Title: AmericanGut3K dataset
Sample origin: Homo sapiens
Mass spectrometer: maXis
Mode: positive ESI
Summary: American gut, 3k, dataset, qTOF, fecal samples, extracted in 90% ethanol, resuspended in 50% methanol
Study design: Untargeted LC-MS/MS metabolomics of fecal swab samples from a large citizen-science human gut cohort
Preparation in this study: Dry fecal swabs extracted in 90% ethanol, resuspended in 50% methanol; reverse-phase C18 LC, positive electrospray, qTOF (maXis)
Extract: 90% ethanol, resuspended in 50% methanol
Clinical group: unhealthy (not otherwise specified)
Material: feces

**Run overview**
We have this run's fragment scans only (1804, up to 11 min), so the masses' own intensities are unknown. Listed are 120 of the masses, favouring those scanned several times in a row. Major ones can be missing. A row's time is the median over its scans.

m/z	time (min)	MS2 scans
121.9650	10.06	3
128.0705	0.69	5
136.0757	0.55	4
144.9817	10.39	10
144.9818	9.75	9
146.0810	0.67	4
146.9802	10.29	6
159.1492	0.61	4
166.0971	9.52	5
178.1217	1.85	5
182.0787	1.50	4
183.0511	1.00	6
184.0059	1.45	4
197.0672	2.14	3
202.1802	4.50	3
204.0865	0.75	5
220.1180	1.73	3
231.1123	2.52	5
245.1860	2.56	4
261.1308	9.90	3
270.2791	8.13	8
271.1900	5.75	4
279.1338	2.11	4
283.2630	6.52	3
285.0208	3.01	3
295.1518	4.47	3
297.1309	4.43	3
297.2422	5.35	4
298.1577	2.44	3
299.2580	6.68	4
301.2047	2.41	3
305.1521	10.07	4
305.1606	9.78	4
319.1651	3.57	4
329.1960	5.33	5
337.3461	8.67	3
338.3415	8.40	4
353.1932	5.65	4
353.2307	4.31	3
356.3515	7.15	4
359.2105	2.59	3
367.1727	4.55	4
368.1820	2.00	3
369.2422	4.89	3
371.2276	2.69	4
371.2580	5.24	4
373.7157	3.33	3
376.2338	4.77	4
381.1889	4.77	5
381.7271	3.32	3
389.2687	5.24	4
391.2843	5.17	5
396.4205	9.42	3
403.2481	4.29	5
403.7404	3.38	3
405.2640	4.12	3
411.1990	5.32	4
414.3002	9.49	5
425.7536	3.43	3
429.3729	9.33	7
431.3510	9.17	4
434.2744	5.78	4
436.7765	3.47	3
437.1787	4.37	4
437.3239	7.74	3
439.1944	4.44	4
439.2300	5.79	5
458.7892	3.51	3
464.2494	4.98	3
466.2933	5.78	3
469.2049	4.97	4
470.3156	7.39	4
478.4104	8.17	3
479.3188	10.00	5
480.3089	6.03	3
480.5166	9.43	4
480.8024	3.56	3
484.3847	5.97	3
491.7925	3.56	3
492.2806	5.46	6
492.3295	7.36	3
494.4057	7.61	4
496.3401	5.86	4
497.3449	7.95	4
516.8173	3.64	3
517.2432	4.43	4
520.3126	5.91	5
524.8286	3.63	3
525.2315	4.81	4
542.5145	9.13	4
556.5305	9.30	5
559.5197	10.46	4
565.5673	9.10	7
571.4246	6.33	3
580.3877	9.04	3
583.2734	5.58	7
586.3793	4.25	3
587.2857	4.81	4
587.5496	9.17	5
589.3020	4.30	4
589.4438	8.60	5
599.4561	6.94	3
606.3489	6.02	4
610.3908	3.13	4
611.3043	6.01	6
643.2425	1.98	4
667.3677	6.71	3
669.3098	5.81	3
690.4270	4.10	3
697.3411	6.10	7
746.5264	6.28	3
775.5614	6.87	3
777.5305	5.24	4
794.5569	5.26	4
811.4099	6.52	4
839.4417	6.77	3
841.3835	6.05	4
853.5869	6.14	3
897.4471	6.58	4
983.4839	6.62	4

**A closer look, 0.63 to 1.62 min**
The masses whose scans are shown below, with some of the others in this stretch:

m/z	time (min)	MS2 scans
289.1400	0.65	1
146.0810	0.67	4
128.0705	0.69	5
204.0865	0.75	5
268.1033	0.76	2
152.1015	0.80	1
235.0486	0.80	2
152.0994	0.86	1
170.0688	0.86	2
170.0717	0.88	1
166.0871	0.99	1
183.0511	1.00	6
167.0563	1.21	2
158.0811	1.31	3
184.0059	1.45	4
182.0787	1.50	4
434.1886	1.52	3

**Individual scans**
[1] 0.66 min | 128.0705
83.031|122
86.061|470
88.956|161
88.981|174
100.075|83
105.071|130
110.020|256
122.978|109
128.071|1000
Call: C6H10NO2+; most likely C6H9NO2 as [M+H]+. No structure assigned.

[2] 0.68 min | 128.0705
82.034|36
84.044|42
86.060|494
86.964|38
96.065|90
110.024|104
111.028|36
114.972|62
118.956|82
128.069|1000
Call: C6H10NO2+; most likely C6H9NO2 as [M+H]+. No structure assigned.
Candidates for C6H9NO2 [M+H]+, with the chance of each: N-(2-oxocyclobutyl)acetamide, CC(=O)NC1CCC1=O 0.12; something else 0.88
Peak formulas, by exact mass: m/z 128.069 C6H10NO2+ precursor; m/z 86.060 C4H8NO+; m/z 84.044 C4H6NO+

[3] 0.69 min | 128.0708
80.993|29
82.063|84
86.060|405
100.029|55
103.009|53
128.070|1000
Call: C6H10NO2+; most likely C6H9NO2 as [M+H]+. No structure assigned.
Candidates for C6H9NO2 [M+H]+, with the chance of each: N-(2-oxocyclobutyl)acetamide, CC(=O)NC1CCC1=O 0.26; something else 0.74
Peak formulas, by exact mass: m/z 128.070 C6H10NO2+ precursor; m/z 86.060 C4H8NO+

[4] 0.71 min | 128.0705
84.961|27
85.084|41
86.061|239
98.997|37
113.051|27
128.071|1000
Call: Ion formula C6H10NO2+; adduct and structure open. A better scan would help confirm this.

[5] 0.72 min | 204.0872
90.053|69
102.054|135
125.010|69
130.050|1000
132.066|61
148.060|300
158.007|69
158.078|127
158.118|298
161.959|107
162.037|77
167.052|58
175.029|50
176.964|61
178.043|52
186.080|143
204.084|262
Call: Ion formula probably C8H14NO5+. A better scan would help confirm this.
Candidates for C8H13NO5 [M+H]+, with the chance of each: 2-(propanoylamino)pentanedioic acid, CCC(=O)NC(CCC(=O)O)C(=O)O 0.11; something else 0.89
Peak formulas, by exact mass: m/z 204.084 C8H14NO5+ precursor; m/z 148.060 C5H10NO4+; m/z 132.066 C5H10NO3+; m/z 130.050 C5H8NO3+; m/z 102.054 C4H8NO2+

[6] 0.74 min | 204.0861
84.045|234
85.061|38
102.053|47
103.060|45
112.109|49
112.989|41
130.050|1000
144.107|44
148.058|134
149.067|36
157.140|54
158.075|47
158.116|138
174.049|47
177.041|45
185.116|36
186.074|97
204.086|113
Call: C8H14NO5+; most likely C8H13NO5 as [M+H]+. No structure assigned. A better scan would help confirm this.
Candidates for C8H13NO5 [M+H]+, with the chance of each: 2-(propanoylamino)pentanedioic acid, CCC(=O)NC(CCC(=O)O)C(=O)O 0.11; something else 0.89
Peak formulas, by exact mass: m/z 204.086 C8H14NO5+ precursor; m/z 130.050 C5H8NO3+; m/z 84.045 C4H6NO+

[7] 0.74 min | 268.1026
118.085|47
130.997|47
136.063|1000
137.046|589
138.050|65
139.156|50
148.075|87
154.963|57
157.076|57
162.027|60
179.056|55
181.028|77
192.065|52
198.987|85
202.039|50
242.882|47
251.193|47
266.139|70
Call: [M+H]+ of C10H13N5O4, probably Adenosine, Nc1ncnc2c1ncn2C1OC(CO)C(O)C1O. Class: Purine nucleosides.
Candidates for C10H13N5O4 [M+H]+, with the chance of each: Adenosine, Nc1ncnc2c1ncn2C1OC(CO)C(O)C1O 0.76; something else 0.24
Peak formulas, by exact mass: m/z 179.056 C7H7N4O2+; m/z 137.046 C5H5N4O+; m/z 136.063 C7H8N2O+•

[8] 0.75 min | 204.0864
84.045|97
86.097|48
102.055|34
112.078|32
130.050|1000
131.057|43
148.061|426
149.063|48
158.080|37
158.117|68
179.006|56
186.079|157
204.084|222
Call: Tentatively 2-(propanoylamino)pentanedioic acid, CCC(=O)NC(CCC(=O)O)C(=O)O (C8H13NO5, [M+H]+).
Candidates for C8H13NO5 [M+H]+, with the chance of each: 2-(propanoylamino)pentanedioic acid, CCC(=O)NC(CCC(=O)O)C(=O)O 0.57; 2-amino-3-(2-oxobutanoyloxy)butanoic acid, CCC(=O)C(=O)OC(C)C(N)C(=O)O 0.05; something else 0.38
Peak formulas, by exact mass: m/z 204.084 C8H14NO5+ precursor; m/z 148.061 C5H10NO4+; m/z 130.050 C5H8NO3+; m/z 86.097 C5H12N+; m/z 84.045 C4H6NO+

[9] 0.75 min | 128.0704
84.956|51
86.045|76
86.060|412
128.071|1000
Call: C6H10NO2+; most likely C6H9NO2 as [M+H]+. No structure assigned.
Peak formulas, by exact mass: m/z 128.071 C6H10NO2+ precursor; m/z 86.060 C4H8NO+

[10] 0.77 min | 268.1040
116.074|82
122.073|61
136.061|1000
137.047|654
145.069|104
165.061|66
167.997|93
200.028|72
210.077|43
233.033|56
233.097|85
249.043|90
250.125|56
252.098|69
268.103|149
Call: Tentatively Adenosine, Nc1ncnc2c1ncn2C1OC(CO)C(O)C1O or a related isomer (C10H13N5O4, [M+H]+).
Candidates for C10H13N5O4 [M+H]+, with the chance of each: Adenosine, Nc1ncnc2c1ncn2C1OC(CO)C(O)C1O 0.29; 2-(6-aminopurin-9-yl)-5-methoxyoxolane-3,4-diol, COC1OC(n2cnc3c(N)ncnc32)C(O)C1O 0.06; 2-(hydroxymethyl)-5-(2-imino-1H-purin-9-yl)oxolane-3,4-diol, N=c1nc2c(c[nH]1)ncn2C1OC(CO)C(O)C1O 0.04; something else 0.61
Peak formulas, by exact mass: m/z 268.103 C10H14N5O4+ precursor; m/z 137.047 C7H7NO2+•; m/z 136.061 C5H6N5+

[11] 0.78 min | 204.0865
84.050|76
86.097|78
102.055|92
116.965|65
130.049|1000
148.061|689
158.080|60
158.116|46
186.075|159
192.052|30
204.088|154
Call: Tentatively 2-(propanoylamino)pentanedioic acid, CCC(=O)NC(CCC(=O)O)C(=O)O (C8H13NO5, [M+H]+).
Candidates for C8H13NO5 [M+H]+, with the chance of each: 2-(propanoylamino)pentanedioic acid, CCC(=O)NC(CCC(=O)O)C(=O)O 0.57; 2-amino-3-(2-oxobutanoyloxy)butanoic acid, CCC(=O)C(=O)OC(C)C(N)C(=O)O 0.05; something else 0.38
Peak formulas, by exact mass: m/z 204.088 C8H14NO5+ precursor; m/z 186.075 C8H12NO4+; m/z 148.061 C5H10NO4+; m/z 130.049 C5H8NO3+; m/z 102.055 C4H8NO2+; m/z 86.097 C5H12N+

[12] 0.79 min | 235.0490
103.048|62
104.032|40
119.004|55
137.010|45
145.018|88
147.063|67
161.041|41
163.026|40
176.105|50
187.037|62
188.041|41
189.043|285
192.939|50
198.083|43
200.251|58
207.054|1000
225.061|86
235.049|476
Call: Reads as metal adduct ion.

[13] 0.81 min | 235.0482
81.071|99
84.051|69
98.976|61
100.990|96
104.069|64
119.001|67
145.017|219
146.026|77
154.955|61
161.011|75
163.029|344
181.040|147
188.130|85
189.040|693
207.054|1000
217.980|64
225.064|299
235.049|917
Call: Reads as metal adduct ion.

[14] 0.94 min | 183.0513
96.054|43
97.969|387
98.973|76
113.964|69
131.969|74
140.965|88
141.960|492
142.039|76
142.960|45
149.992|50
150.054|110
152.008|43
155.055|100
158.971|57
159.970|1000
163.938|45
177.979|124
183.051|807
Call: C6H7N4O3+; most likely C6H6N4O3 as [M+H]+. No structure assigned. Much of the strong signal is not assigned to this ion.

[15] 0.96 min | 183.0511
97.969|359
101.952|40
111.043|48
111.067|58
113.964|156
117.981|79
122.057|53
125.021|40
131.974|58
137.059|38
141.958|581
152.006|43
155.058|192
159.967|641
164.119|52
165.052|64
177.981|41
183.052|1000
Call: Reads as inorganic or metal-containing ion.

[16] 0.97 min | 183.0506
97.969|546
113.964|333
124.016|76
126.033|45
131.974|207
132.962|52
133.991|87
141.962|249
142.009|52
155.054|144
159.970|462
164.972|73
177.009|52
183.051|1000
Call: Reads as inorganic or metal-containing ion.

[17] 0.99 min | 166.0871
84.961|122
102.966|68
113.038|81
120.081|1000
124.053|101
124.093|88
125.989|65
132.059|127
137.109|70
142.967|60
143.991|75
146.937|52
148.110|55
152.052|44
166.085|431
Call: Losses from the precursor: CH2O2 to 120.081. By mass alone: 120.081 C8H10N+. Often a marker: 120.081 (phenylalanine immonium); isomers are possible. Formula candidates: C9H12NO2+, score 0.30.

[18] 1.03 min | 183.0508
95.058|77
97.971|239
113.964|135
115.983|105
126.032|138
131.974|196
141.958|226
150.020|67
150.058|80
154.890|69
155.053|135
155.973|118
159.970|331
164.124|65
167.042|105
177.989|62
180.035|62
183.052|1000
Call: Ion formula probably C6H7N4O3+. A better scan would help confirm this.

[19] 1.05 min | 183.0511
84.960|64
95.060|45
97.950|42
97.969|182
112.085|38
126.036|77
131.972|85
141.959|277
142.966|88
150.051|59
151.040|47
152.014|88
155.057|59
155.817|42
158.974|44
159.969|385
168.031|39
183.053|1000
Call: Losses from the precursor: CO to 155.057. By mass alone: 95.060 C5H7N2+.

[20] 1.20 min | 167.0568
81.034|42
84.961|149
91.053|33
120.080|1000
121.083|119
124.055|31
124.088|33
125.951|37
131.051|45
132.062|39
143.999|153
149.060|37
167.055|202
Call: Ion formula probably C6H7N4O2+. Much of the strong signal is not assigned to this ion.

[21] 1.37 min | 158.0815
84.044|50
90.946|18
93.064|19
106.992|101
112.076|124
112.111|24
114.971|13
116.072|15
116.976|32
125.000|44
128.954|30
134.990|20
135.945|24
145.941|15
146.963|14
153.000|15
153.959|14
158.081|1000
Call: Ion formula probably C7H12NO3+. A better scan would help confirm this.

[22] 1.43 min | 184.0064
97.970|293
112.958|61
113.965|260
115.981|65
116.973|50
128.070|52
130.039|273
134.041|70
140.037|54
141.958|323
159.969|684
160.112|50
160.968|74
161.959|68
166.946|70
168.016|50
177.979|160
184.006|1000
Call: Reads as inorganic or metal-containing ion. A better scan would help confirm this.

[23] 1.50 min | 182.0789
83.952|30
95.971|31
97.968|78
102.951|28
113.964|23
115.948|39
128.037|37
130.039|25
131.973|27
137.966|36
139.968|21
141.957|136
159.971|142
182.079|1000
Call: Reads as inorganic or metal-containing ion.

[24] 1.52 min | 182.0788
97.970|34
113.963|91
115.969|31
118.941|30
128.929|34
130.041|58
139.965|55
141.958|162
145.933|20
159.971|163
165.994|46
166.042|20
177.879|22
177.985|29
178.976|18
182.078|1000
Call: Reads as inorganic or metal-containing ion.

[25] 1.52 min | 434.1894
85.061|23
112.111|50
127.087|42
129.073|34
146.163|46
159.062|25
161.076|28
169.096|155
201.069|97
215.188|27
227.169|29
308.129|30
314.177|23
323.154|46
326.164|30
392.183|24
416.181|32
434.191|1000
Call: By mass alone: 127.087 C6H11N2O+, 112.111 C7H14N+. Formula candidates: C22H29FN3O3S+, score 0.11.

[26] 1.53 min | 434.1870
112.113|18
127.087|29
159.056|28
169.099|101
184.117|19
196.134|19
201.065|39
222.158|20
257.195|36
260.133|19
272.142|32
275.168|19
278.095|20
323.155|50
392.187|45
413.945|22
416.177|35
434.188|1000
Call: Losses from the precursor: H2O to 416.177. By mass alone: 127.087 C6H11N2O+.

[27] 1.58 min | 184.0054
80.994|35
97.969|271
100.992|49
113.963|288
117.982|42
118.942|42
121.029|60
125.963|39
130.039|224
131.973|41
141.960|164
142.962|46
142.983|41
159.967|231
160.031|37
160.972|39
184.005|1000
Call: Reads as inorganic or metal-containing ion.

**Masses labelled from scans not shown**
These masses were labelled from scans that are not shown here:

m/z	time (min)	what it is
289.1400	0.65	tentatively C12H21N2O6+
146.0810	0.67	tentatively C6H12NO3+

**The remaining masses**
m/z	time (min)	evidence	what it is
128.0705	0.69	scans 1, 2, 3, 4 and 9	probably C6H9NO2 [M+H]+
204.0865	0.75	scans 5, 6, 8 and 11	tentatively 2-(propanoylamino)pentanedioic acid, C8H13NO5 [M+H]+
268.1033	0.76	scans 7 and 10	likely Adenosine, C10H13N5O4 [M+H]+
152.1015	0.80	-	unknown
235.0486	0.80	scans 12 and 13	probably a metal adduct ion
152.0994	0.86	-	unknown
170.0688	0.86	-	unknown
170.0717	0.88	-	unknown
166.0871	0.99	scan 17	unknown
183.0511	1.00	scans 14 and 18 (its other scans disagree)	probably C6H6N4O3 [M+H]+ (the spectrum may be mixed)
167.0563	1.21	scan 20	tentatively C6H7N4O2+ (the spectrum may be mixed)
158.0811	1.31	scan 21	tentatively C7H12NO3+
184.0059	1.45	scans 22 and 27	probably an inorganic or metal-containing ion
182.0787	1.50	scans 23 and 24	probably an inorganic or metal-containing ion
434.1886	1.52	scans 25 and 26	unknown